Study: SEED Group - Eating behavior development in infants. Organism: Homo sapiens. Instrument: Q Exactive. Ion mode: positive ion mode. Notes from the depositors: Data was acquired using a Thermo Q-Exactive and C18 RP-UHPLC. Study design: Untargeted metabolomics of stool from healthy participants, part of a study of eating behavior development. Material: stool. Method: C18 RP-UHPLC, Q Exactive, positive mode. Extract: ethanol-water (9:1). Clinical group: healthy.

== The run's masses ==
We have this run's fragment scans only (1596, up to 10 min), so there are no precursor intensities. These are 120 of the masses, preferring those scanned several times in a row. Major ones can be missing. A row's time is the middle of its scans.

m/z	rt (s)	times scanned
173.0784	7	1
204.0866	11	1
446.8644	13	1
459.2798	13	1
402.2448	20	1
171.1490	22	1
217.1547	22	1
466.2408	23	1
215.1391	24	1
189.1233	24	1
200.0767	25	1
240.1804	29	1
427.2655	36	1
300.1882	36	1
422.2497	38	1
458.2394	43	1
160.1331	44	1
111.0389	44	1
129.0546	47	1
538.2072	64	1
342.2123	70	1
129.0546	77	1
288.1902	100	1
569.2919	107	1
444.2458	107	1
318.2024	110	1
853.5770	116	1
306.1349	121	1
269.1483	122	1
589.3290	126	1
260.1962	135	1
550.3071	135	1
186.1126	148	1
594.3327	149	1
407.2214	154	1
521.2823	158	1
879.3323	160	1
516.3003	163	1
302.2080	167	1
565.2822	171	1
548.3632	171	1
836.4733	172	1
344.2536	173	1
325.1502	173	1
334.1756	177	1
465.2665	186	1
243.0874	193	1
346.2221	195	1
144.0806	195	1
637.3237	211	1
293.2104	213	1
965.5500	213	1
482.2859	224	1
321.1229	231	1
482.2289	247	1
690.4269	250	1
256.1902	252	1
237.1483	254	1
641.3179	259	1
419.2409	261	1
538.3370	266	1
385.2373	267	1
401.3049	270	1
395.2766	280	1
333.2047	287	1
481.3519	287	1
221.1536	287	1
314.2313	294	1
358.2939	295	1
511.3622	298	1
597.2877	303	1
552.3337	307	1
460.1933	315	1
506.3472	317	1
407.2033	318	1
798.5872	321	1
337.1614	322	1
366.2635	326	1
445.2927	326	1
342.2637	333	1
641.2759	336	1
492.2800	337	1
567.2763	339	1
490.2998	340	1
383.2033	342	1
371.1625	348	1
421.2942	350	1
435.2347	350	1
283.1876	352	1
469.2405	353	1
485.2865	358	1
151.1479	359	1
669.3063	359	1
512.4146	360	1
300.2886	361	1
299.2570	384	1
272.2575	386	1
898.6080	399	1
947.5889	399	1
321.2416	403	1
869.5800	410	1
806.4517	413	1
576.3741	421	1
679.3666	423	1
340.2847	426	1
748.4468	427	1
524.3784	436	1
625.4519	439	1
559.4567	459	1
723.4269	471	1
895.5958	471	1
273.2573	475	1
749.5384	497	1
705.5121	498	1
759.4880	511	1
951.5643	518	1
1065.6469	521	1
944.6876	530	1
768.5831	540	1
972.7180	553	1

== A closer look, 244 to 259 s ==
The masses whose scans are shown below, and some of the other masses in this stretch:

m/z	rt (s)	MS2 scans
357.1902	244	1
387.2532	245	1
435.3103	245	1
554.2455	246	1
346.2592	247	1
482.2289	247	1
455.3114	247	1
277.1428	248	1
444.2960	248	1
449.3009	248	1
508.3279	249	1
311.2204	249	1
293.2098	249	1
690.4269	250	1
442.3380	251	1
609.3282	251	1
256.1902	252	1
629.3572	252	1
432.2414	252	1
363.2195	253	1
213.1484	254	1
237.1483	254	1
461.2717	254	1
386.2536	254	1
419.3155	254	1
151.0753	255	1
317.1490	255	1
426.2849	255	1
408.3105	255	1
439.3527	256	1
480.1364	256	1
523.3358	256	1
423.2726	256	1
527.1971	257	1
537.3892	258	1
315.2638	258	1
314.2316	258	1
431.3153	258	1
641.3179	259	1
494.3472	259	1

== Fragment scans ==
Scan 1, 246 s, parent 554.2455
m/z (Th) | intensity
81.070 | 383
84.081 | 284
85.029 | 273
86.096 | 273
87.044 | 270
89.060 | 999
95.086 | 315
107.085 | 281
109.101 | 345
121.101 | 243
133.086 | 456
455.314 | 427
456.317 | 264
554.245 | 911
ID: Low-mass fragments fit 109.101 C8H13+, 107.085 C8H11+, 95.086 C7H11+, 89.060 C4H9O2+, 87.044 C4H7O2+, 86.096 C5H12N+, 85.029 C4H5O2+, 84.081 C5H10N+, 81.070 C6H9+.

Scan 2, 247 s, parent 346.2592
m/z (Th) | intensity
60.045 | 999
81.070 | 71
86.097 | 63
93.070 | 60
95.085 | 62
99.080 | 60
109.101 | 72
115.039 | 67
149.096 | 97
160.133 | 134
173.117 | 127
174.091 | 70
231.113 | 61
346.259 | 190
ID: Best ion formula, uncertain: C18H36NO5+. This ion alone may not settle the call. Estimated probability 0.56.
Assigned peaks:
  60.045 = C2H6NO+
  81.070 = C6H9+
  86.097 = C5H12N+
  93.070 = C7H9+
  95.085 = C7H11+
  99.080 = C6H11O+
  109.101 = C8H13+
  115.039 = C5H7O3+
  149.096 = C10H13O+
  160.133 = C8H18NO2+ loss of C10H18O3
  173.117 = C9H17O3+ loss of C9H19NO2
  174.091 = C11H12NO+
  346.259 = precursor

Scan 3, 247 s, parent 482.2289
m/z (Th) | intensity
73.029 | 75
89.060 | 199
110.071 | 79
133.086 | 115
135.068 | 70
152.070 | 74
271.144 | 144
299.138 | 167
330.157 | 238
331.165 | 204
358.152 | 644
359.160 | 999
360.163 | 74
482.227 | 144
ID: C26H32N3O6+; most likely C26H31N3O6 as [M+H]+. No structure assigned. Estimated probability 0.76.
Assigned peaks:
  73.029 = C3H5O2+
  110.071 = C5H8N3+
  152.070 = C8H10NO2+
  271.144 = C16H19N2O2+
  299.138 = C17H19N2O3+ loss of C9H13NO3
  330.157 = C18H22N2O4+•
  331.165 = C18H23N2O4+ loss of C8H9NO2
  358.152 = C19H22N2O5+•
  359.160 = C19H23N2O5+ loss of C7H9NO
  482.227 = precursor

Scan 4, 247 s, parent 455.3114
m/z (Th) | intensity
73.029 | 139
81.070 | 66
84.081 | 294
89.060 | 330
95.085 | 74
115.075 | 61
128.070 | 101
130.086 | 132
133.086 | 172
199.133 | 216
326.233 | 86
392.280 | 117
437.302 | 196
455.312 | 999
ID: Best ion formula, uncertain: C24H43N2O6+. Estimated probability 0.77.
Assigned peaks:
  73.029 = C3H5O2+
  81.070 = C6H9+
  84.081 = C5H10N+
  95.085 = C7H11+
  115.075 = C6H11O2+
  128.070 = C6H10NO2+
  130.086 = C6H12NO2+
  199.133 = C11H19O3+
  326.233 = C18H32NO4+ loss of C6H11NO2
  392.280 = C23H38NO4+ loss of CH5NO2
  437.302 = C24H41N2O5+ loss of H2O
  455.312 = precursor

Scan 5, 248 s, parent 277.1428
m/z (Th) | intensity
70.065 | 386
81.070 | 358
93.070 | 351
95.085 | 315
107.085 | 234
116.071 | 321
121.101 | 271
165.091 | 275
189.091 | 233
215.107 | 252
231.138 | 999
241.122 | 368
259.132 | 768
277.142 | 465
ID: Mass differences fit H2O to 259.132, 2 H2O to 241.122, CH2O2 to 231.138. Low-mass fragments fit 116.071 C5H10NO2+, 107.085 C8H11+, 95.085 C7H11+, 93.070 C7H9+, 81.070 C6H9+, 70.065 C4H8N+.

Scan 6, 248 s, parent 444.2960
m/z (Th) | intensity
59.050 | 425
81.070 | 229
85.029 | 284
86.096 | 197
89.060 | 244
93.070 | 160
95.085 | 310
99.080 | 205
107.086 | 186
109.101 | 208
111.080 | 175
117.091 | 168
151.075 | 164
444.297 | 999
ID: Best ion formula, uncertain: C23H42NO7+. Estimated probability 0.77.
Assigned peaks:
  59.050 = C3H7O+
  81.070 = C6H9+
  85.029 = C4H5O2+
  86.096 = C5H12N+
  89.060 = C4H9O2+
  93.070 = C7H9+
  95.085 = C7H11+
  99.080 = C6H11O+
  107.086 = C8H11+
  109.101 = C8H13+
  111.080 = C7H11O+
  117.091 = C6H13O2+
  151.075 = C9H11O2+
  444.297 = precursor

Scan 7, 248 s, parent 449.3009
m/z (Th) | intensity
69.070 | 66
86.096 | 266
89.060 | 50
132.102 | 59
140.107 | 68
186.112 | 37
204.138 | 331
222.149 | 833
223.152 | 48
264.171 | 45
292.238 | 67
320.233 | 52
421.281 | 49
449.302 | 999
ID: Best ion formula, uncertain: C25H41N2O5+. Estimated probability 0.51.
Assigned peaks:
  69.070 = C5H9+
  86.096 = C5H12N+
  132.102 = C6H14NO2+
  140.107 = C8H14NO+
  186.112 = C9H16NO3+
  204.138 = C13H18NO+
  222.149 = C13H20NO2+
  449.302 = precursor

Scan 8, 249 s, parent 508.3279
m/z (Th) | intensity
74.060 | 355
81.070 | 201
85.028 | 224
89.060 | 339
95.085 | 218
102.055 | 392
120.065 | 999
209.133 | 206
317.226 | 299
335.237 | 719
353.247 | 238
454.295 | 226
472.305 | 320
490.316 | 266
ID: C28H46NO7+; most likely C28H45NO7 as [M+H]+. No structure assigned. Estimated probability 0.90.
Assigned peaks:
  74.060 = C3H8NO+
  81.070 = C6H9+
  85.028 = C4H5O2+
  95.085 = C7H11+
  102.055 = C4H8NO2+
  120.065 = C4H10NO3+
  209.133 = C16H17+
  454.295 = C28H40NO4+ loss of 3 H2O
  472.305 = C28H42NO5+ loss of 2 H2O
  490.316 = C28H44NO6+ loss of H2O

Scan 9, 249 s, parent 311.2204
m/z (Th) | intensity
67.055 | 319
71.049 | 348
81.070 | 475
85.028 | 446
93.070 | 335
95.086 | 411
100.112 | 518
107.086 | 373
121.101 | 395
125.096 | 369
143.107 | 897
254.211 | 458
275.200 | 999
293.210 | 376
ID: Mass differences fit H2O to 293.210, 2 H2O to 275.200. Low-mass fragments fit 143.107 C8H15O2+, 125.096 C8H13O+, 107.086 C8H11+, 100.112 C6H14N+, 95.086 C7H11+, 93.070 C7H9+, 85.028 C4H5O2+, 81.070 C6H9+, 71.049 C4H7O+, 67.055 C5H7+.

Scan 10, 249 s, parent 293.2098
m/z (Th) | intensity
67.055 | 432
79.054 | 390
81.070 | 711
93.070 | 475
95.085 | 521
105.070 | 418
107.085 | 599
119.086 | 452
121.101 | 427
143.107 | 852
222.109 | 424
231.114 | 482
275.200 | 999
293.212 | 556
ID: The ion is best explained as C18H29O3+.
Assigned peaks:
  67.055 = C5H7+
  79.054 = C6H7+
  81.070 = C6H9+
  93.070 = C7H9+
  95.085 = C7H11+ loss of C11H18O3
  105.070 = C8H9+ loss of C10H20O3
  107.085 = C8H11+ loss of C10H18O3
  119.086 = C9H11+ loss of C9H18O3
  143.107 = C8H15O2+ loss of C10H14O
  275.200 = C18H27O2+ loss of H2O
  293.212 = precursor

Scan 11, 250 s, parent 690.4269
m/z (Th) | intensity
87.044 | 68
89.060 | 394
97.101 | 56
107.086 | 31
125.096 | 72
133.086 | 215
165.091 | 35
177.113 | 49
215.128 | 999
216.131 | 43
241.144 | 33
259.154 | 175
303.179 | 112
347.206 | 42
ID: C31H64NO15+; most likely C31H60O15 as [M+NH4]+. No structure assigned. Estimated probability 0.95.
Candidates for C31H60O15 [M+NH4]+, with the chance of each:
  O=C(O)CCCCCCCC(=O)OCCOCCOCCOCCOCCOCCOCCOCCOCCOCCOCCO (in silico) (0.20)
  not listed (0.80)
Assigned peaks:
  87.044 = C4H7O2+
  89.060 = C4H9O2+
  97.101 = C7H13+
  125.096 = C8H13O+
  177.113 = C8H17O4+
  215.128 = C11H19O4+
  259.154 = C13H23O5+
  303.179 = C15H27O6+
  347.206 = C17H31O7+

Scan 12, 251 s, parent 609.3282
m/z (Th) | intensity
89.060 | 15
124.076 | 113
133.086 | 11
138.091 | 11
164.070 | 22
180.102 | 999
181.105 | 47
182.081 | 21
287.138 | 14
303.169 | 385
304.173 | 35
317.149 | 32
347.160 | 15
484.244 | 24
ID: Best ion formula, uncertain: C33H45N4O7+. Estimated probability 0.87. Likely class: Tetrapyrroles and derivatives.
Assigned peaks:
  124.076 = C7H10NO+
  180.102 = C10H14NO2+
  303.169 = C17H23N2O3+

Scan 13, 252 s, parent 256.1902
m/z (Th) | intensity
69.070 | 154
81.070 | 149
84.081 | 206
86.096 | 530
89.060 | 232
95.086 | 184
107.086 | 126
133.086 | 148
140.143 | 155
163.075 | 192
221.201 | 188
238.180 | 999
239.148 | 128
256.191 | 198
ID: The ion is C14H26NO3+. Estimated probability 0.99.
Candidates for C14H25NO3 [M+H]+, with the chance of each:
  O=C(O)CCCCCCCC(=O)N1CCCCC1 (in silico) (0.14)
  not listed (0.86)
Assigned peaks:
  69.070 = C5H9+ loss of C9H17NO3
  81.070 = C6H9+ loss of C8H17NO3
  84.081 = C5H10N+ loss of C9H16O3
  86.096 = C5H12N+ loss of C9H14O3
  95.086 = C7H11+ loss of C7H15NO3
  107.086 = C8H11+ loss of C6H15NO3
  140.143 = C9H18N+ loss of C5H8O3
  238.180 = C14H24NO2+ loss of H2O
  256.191 = precursor

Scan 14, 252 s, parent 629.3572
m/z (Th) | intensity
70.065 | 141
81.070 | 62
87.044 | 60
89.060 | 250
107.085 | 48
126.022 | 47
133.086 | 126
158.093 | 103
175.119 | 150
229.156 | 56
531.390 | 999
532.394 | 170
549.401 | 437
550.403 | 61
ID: C30H53N4O8S+; most likely C30H52N4O8S as [M+H]+. No structure assigned. Estimated probability 0.96.
Assigned peaks:
  70.065 = C4H8N+
  81.070 = C6H9+
  87.044 = C4H7O2+
  107.085 = C8H11+
  126.022 = C2H8NO3S+
  158.093 = C6H12N3O2+
  175.119 = C6H15N4O2+
  229.156 = C11H21N2O3+
  531.390 = C30H51N4O4+ loss of H2O4S
  549.401 = C30H53N4O5+ loss of SO3

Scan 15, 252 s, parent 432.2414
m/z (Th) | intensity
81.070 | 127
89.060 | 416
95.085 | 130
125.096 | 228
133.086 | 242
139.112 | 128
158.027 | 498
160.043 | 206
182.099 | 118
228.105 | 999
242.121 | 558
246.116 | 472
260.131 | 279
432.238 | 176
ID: Best ion formula, uncertain: C21H38NO6S+. Estimated probability 0.78.
Assigned peaks:
  81.070 = C6H9+
  95.085 = C7H11+
  125.096 = C8H13O+
  139.112 = C9H15O+
  158.027 = C6H8NO2S+
  160.043 = C6H10NO2S+
  182.099 = C10H16NS+
  228.105 = C11H18NO2S+
  242.121 = C12H20NO2S+ loss of C9H18O4
  246.116 = C11H20NO3S+ loss of C10H18O3
  260.131 = C12H22NO3S+ loss of C9H16O3
  432.238 = precursor

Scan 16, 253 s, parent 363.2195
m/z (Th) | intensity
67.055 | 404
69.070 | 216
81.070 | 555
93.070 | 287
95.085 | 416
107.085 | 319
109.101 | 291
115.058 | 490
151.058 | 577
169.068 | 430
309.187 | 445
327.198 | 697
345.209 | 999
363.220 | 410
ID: Mass differences fit H2O to 345.209, 2 H2O to 327.198, 3 H2O to 309.187. Low-mass fragments fit 109.101 C8H13+, 107.085 C8H11+, 95.085 C7H11+, 93.070 C7H9+, 81.070 C6H9+, 69.070 C5H9+, 67.055 C5H7+.

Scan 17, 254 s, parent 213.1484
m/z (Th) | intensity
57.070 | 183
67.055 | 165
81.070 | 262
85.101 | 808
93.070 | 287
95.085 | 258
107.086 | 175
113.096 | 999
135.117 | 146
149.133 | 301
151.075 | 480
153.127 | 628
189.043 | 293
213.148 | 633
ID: The ion is C12H21O3+. Estimated probability 0.99.
Assigned peaks:
  57.070 = C4H9+ loss of C8H12O3
  67.055 = C5H7+ loss of C7H14O3
  81.070 = C6H9+ loss of C6H12O3
  85.101 = C6H13+ loss of C6H8O3
  93.070 = C7H9+ loss of C5H12O3
  95.085 = C7H11+ loss of C5H10O3
  107.086 = C8H11+ loss of C4H10O3
  113.096 = C7H13O+ loss of C5H8O2
  135.117 = C10H15+ loss of C2H6O3
  149.133 = C11H17+ loss of CH2O2 + H2O
  151.075 = C9H11O2+
  153.127 = C10H17O+ loss of C2H4O2
  213.148 = precursor

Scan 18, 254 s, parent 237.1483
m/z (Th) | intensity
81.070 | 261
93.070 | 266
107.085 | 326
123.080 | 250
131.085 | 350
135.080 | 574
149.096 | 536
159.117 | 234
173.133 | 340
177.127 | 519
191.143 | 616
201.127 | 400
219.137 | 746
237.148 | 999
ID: Mass differences fit H2O to 219.137, 2 H2O to 201.127, CH2O2 to 191.143, C2H4O2 to 177.127. Low-mass fragments fit 173.133 C13H17+, 159.117 C12H15+, 149.096 C10H13O+, 135.080 C9H11O+, 131.085 C10H11+, 123.080 C8H11O+, 107.085 C8H11+, 93.070 C7H9+, 81.070 C6H9+.

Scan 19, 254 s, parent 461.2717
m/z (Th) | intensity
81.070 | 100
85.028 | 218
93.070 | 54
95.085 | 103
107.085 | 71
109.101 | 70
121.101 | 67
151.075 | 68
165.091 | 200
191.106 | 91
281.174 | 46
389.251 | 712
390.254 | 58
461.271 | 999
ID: C21H42NaO9+; most likely C21H42O9 as [M+Na]+. No structure assigned. This scan alone may not settle the call. Estimated probability 0.87.
Candidates for C21H42O9 [M+Na]+, with the chance of each:
  CCCCCCOCCOCCOCCOCCOCCOCCOCCC(=O)O (0.31)
  CC(O)COC(C)COC(C)COC(C)COC(C)COC(C)COCCC(=O)O (0.14)
  not listed (0.55)
Assigned peaks:
  81.070 = C6H9+
  85.028 = C4H5O2+
  93.070 = C7H9+
  95.085 = C7H11+
  107.085 = C8H11+
  109.101 = C8H13+
  151.075 = C9H11O2+
  165.091 = C10H13O2+
  191.106 = C12H15O2+
  389.251 = C18H38NaO7+ loss of C3H4O2
  461.271 = precursor

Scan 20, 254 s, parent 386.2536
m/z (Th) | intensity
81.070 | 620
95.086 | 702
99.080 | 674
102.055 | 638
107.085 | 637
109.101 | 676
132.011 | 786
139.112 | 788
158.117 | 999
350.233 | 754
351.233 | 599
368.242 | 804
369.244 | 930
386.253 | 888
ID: Best ion formula, uncertain: C20H36NO6+. Estimated probability 0.82.
Assigned peaks:
  81.070 = C6H9+
  95.086 = C7H11+
  99.080 = C6H11O+
  107.085 = C8H11+
  109.101 = C8H13+
  139.112 = C9H15O+
  158.117 = C8H16NO2+
  350.233 = C20H32NO4+ loss of 2 H2O
  368.242 = C20H34NO5+ loss of H2O
  386.253 = precursor

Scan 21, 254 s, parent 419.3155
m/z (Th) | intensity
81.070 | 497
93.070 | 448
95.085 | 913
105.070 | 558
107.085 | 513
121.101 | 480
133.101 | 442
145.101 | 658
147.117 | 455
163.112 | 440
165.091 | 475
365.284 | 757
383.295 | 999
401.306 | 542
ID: Mass differences fit H2O to 401.306, 2 H2O to 383.295, 3 H2O to 365.284. Low-mass fragments fit 163.112 C11H15O+, 147.117 C11H15+, 145.101 C11H13+, 107.085 C8H11+, 105.070 C8H9+, 95.085 C7H11+, 93.070 C7H9+, 81.070 C6H9+.

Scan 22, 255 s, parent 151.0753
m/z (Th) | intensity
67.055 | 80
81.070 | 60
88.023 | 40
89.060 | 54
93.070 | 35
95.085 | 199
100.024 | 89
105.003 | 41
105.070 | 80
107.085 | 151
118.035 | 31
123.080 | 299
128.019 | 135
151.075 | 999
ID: The ion is C9H11O2+. Estimated probability 0.96.
Assigned peaks:
  67.055 = C5H7+ loss of C4H4O2
  81.070 = C6H9+ loss of C3H2O2
  93.070 = C7H9+ loss of C2H2O2
  95.085 = C7H11+ loss of C2O2
  105.070 = C8H9+ loss of CH2O2
  107.085 = C8H11+ loss of CO2
  123.080 = C8H11O+ loss of CO
  151.075 = precursor

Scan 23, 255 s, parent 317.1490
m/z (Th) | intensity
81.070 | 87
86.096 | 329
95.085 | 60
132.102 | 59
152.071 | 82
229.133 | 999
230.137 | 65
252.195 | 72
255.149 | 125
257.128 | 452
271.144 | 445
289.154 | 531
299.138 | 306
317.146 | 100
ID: C17H21N2O4+; most likely C17H20N2O4 as [M+H]+. No structure assigned. Estimated probability 0.85.
Assigned peaks:
  81.070 = C6H9+
  86.096 = C5H12N+
  95.085 = C7H11+
  132.102 = C6H14NO2+ loss of C11H7NO2
  152.071 = C8H10NO2+ loss of C9H11NO2
  229.133 = C14H17N2O+ loss of C3H4O3
  255.149 = C16H19N2O+ loss of CH2O3
  257.128 = C15H17N2O2+ loss of C2H4O2
  271.144 = C16H19N2O2+ loss of CH2O2
  289.154 = C16H21N2O3+ loss of CO
  299.138 = C17H19N2O3+ loss of H2O
  317.146 = precursor

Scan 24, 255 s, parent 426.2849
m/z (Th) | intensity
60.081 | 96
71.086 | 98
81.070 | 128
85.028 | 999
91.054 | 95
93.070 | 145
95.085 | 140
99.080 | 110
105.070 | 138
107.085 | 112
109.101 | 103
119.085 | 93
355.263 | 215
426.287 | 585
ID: Level 3: CAR 16:3;O2 | C23H39NO6 | [M+H]+.
Assigned peaks:
  60.081 = C3H10N+
  71.086 = C5H11+
  81.070 = C6H9+
  85.028 = C4H5O2+
  91.054 = C7H7+
  93.070 = C7H9+
  95.085 = C7H11+
  99.080 = C6H11O+
  105.070 = C8H9+
  107.085 = C8H11+
  109.101 = C8H13+
  119.085 = C9H11+
  426.287 = precursor

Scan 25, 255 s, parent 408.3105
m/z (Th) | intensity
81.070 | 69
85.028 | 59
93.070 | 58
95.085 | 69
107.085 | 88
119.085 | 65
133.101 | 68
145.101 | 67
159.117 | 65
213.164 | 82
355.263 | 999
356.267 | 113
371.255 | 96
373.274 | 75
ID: Tentatively 7alpha-hydroxy-3-oxo-5beta-cholan-24-oate, CC(CCC(=O)O)C1CCC2C3C(O)CC4CC(=O)CCC4(C)C3CCC12C or a related isomer (C24H38O4, [M+NH4]+). Estimated probability 0.67. Likely class: Steroids and steroid derivatives.
Assigned peaks:
  81.070 = C6H9+
  85.028 = C4H5O2+
  93.070 = C7H9+
  95.085 = C7H11+
  107.085 = C8H11+
  119.085 = C9H11+
  145.101 = C11H13+
  159.117 = C12H15+
  213.164 = C16H21+
  355.263 = C24H35O2+ loss of 2 H2O + NH3
  373.274 = C24H37O3+ loss of H2O + NH3

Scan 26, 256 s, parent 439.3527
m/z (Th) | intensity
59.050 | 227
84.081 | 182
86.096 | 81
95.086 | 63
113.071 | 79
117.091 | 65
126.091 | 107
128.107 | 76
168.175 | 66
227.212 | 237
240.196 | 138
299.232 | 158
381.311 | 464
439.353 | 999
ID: Best ion formula, uncertain: C25H47N2O4+. Estimated probability 0.53.
Assigned peaks:
  59.050 = C3H7O+
  84.081 = C5H10N+
  86.096 = C5H12N+
  95.086 = C7H11+
  113.071 = C5H9N2O+
  117.091 = C6H13O2+
  126.091 = C7H12NO+
  128.107 = C7H14NO+
  168.175 = C11H22N+
  227.212 = C13H27N2O+
  240.196 = C14H26NO2+ loss of C11H21NO2
  299.232 = C16H31N2O3+ loss of C9H16O
  381.311 = C22H41N2O3+ loss of C3H6O
  439.353 = precursor

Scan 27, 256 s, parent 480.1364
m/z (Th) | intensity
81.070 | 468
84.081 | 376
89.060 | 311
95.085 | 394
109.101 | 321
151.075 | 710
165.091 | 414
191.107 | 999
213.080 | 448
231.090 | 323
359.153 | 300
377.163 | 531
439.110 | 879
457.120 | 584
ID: Low-mass fragments fit 109.101 C8H13+, 95.085 C7H11+, 89.060 C4H9O2+, 84.081 C5H10N+, 81.070 C6H9+.

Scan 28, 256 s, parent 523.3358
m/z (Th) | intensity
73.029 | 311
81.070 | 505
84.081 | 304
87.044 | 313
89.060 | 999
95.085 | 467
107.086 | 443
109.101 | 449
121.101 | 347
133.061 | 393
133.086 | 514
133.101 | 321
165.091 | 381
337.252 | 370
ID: [M+H]+ of C28H46N2O7; probably Asn-CA, CC(CCC(=O)NC(CC(N)=O)C(=O)O)C1CCC2C3C(O)CC4CC(O)CCC4(C)C3CC(O)C12C or a near isomer. This scan alone may not settle the call. Estimated probability 0.74.
Assigned peaks:
  73.029 = C3H5O2+
  81.070 = C6H9+
  84.081 = C5H10N+
  87.044 = C4H7O2+
  95.085 = C7H11+
  107.086 = C8H11+
  109.101 = C8H13+
  133.061 = C4H9N2O3+
  165.091 = C10H13O2+

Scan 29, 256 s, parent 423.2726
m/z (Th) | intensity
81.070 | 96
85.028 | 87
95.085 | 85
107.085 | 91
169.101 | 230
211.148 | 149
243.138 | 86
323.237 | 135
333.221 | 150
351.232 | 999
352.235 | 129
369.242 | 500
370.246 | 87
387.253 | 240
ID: C24H39O6+; most likely C24H38O6 as [M+H]+. No structure assigned. Estimated probability 0.93.
Candidates for C24H38O6 [M+H]+, with the chance of each:
  CC(CCC(=O)O)C1CCC2C3C(O)CC4CC(O)CCC4(C)C3C(=O)C(O)C12C (0.15)
  CC(CCC(=O)O)C1CCC2C3C(=O)C(O)C4CC(O)CCC4(C)C3CC(O)C12C (0.06)
  not listed (0.79)
Assigned peaks:
  81.070 = C6H9+
  85.028 = C4H5O2+
  95.085 = C7H11+
  107.085 = C8H11+
  169.101 = C13H13+
  211.148 = C16H19+
  323.237 = C23H31O+
  333.221 = C24H29O+
  351.232 = C24H31O2+
  369.242 = C24H33O3+ loss of 3 H2O
  387.253 = C24H35O4+ loss of 2 H2O

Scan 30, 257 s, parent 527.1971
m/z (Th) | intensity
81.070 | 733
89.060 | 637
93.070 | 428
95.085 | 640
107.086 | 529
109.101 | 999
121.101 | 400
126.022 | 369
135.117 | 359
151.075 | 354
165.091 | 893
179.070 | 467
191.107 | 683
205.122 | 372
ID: Formula only (level 4): ion C21H35O15+; adduct uncertain.
Assigned peaks:
  81.070 = C6H9+
  89.060 = C4H9O2+
  93.070 = C7H9+
  95.085 = C7H11+
  107.086 = C8H11+
  109.101 = C8H13+
  135.117 = C10H15+
  151.075 = C9H11O2+
  165.091 = C10H13O2+
  179.070 = C10H11O3+
  191.107 = C12H15O2+
  205.122 = C13H17O2+

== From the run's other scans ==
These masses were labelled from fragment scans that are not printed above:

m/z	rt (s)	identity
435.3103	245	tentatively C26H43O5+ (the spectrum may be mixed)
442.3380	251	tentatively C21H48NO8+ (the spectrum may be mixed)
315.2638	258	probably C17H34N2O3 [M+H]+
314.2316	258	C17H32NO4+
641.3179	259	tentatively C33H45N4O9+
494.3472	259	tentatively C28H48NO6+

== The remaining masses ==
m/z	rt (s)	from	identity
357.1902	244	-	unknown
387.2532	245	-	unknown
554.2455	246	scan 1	unknown
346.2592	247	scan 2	tentatively C18H36NO5+
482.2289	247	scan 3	probably C26H31N3O6 [M+H]+
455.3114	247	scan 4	tentatively C24H43N2O6+
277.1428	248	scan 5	unknown
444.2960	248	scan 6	tentatively C23H42NO7+
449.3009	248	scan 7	tentatively C25H41N2O5+
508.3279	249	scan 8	probably C28H45NO7 [M+H]+
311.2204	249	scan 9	unknown
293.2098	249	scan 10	C18H29O3+
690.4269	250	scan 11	probably C31H60O15 [M+NH4]+
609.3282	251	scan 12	tentatively C33H45N4O7+
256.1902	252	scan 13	C14H26NO3+
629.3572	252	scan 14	probably C30H52N4O8S [M+H]+
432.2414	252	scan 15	tentatively C21H38NO6S+
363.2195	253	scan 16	unknown
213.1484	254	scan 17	C12H21O3+
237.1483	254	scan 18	unknown
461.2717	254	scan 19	probably C21H42O9 [M+Na]+
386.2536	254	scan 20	tentatively C20H36NO6+
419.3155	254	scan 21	unknown
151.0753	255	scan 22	C9H11O2+
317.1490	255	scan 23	probably C17H20N2O4 [M+H]+
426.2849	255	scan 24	CAR 16:3;O2, C23H39NO6 [M+H]+
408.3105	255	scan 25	tentatively 7alpha-hydroxy-3-oxo-5beta-cholan-24-oate or an isomer, C24H38O4 [M+NH4]+
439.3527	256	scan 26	tentatively C25H47N2O4+
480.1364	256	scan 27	unknown
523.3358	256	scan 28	likely Asn-CA or an isomer, C28H46N2O7 [M+H]+
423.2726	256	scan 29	probably C24H38O6 [M+H]+
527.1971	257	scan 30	C21H35O15+
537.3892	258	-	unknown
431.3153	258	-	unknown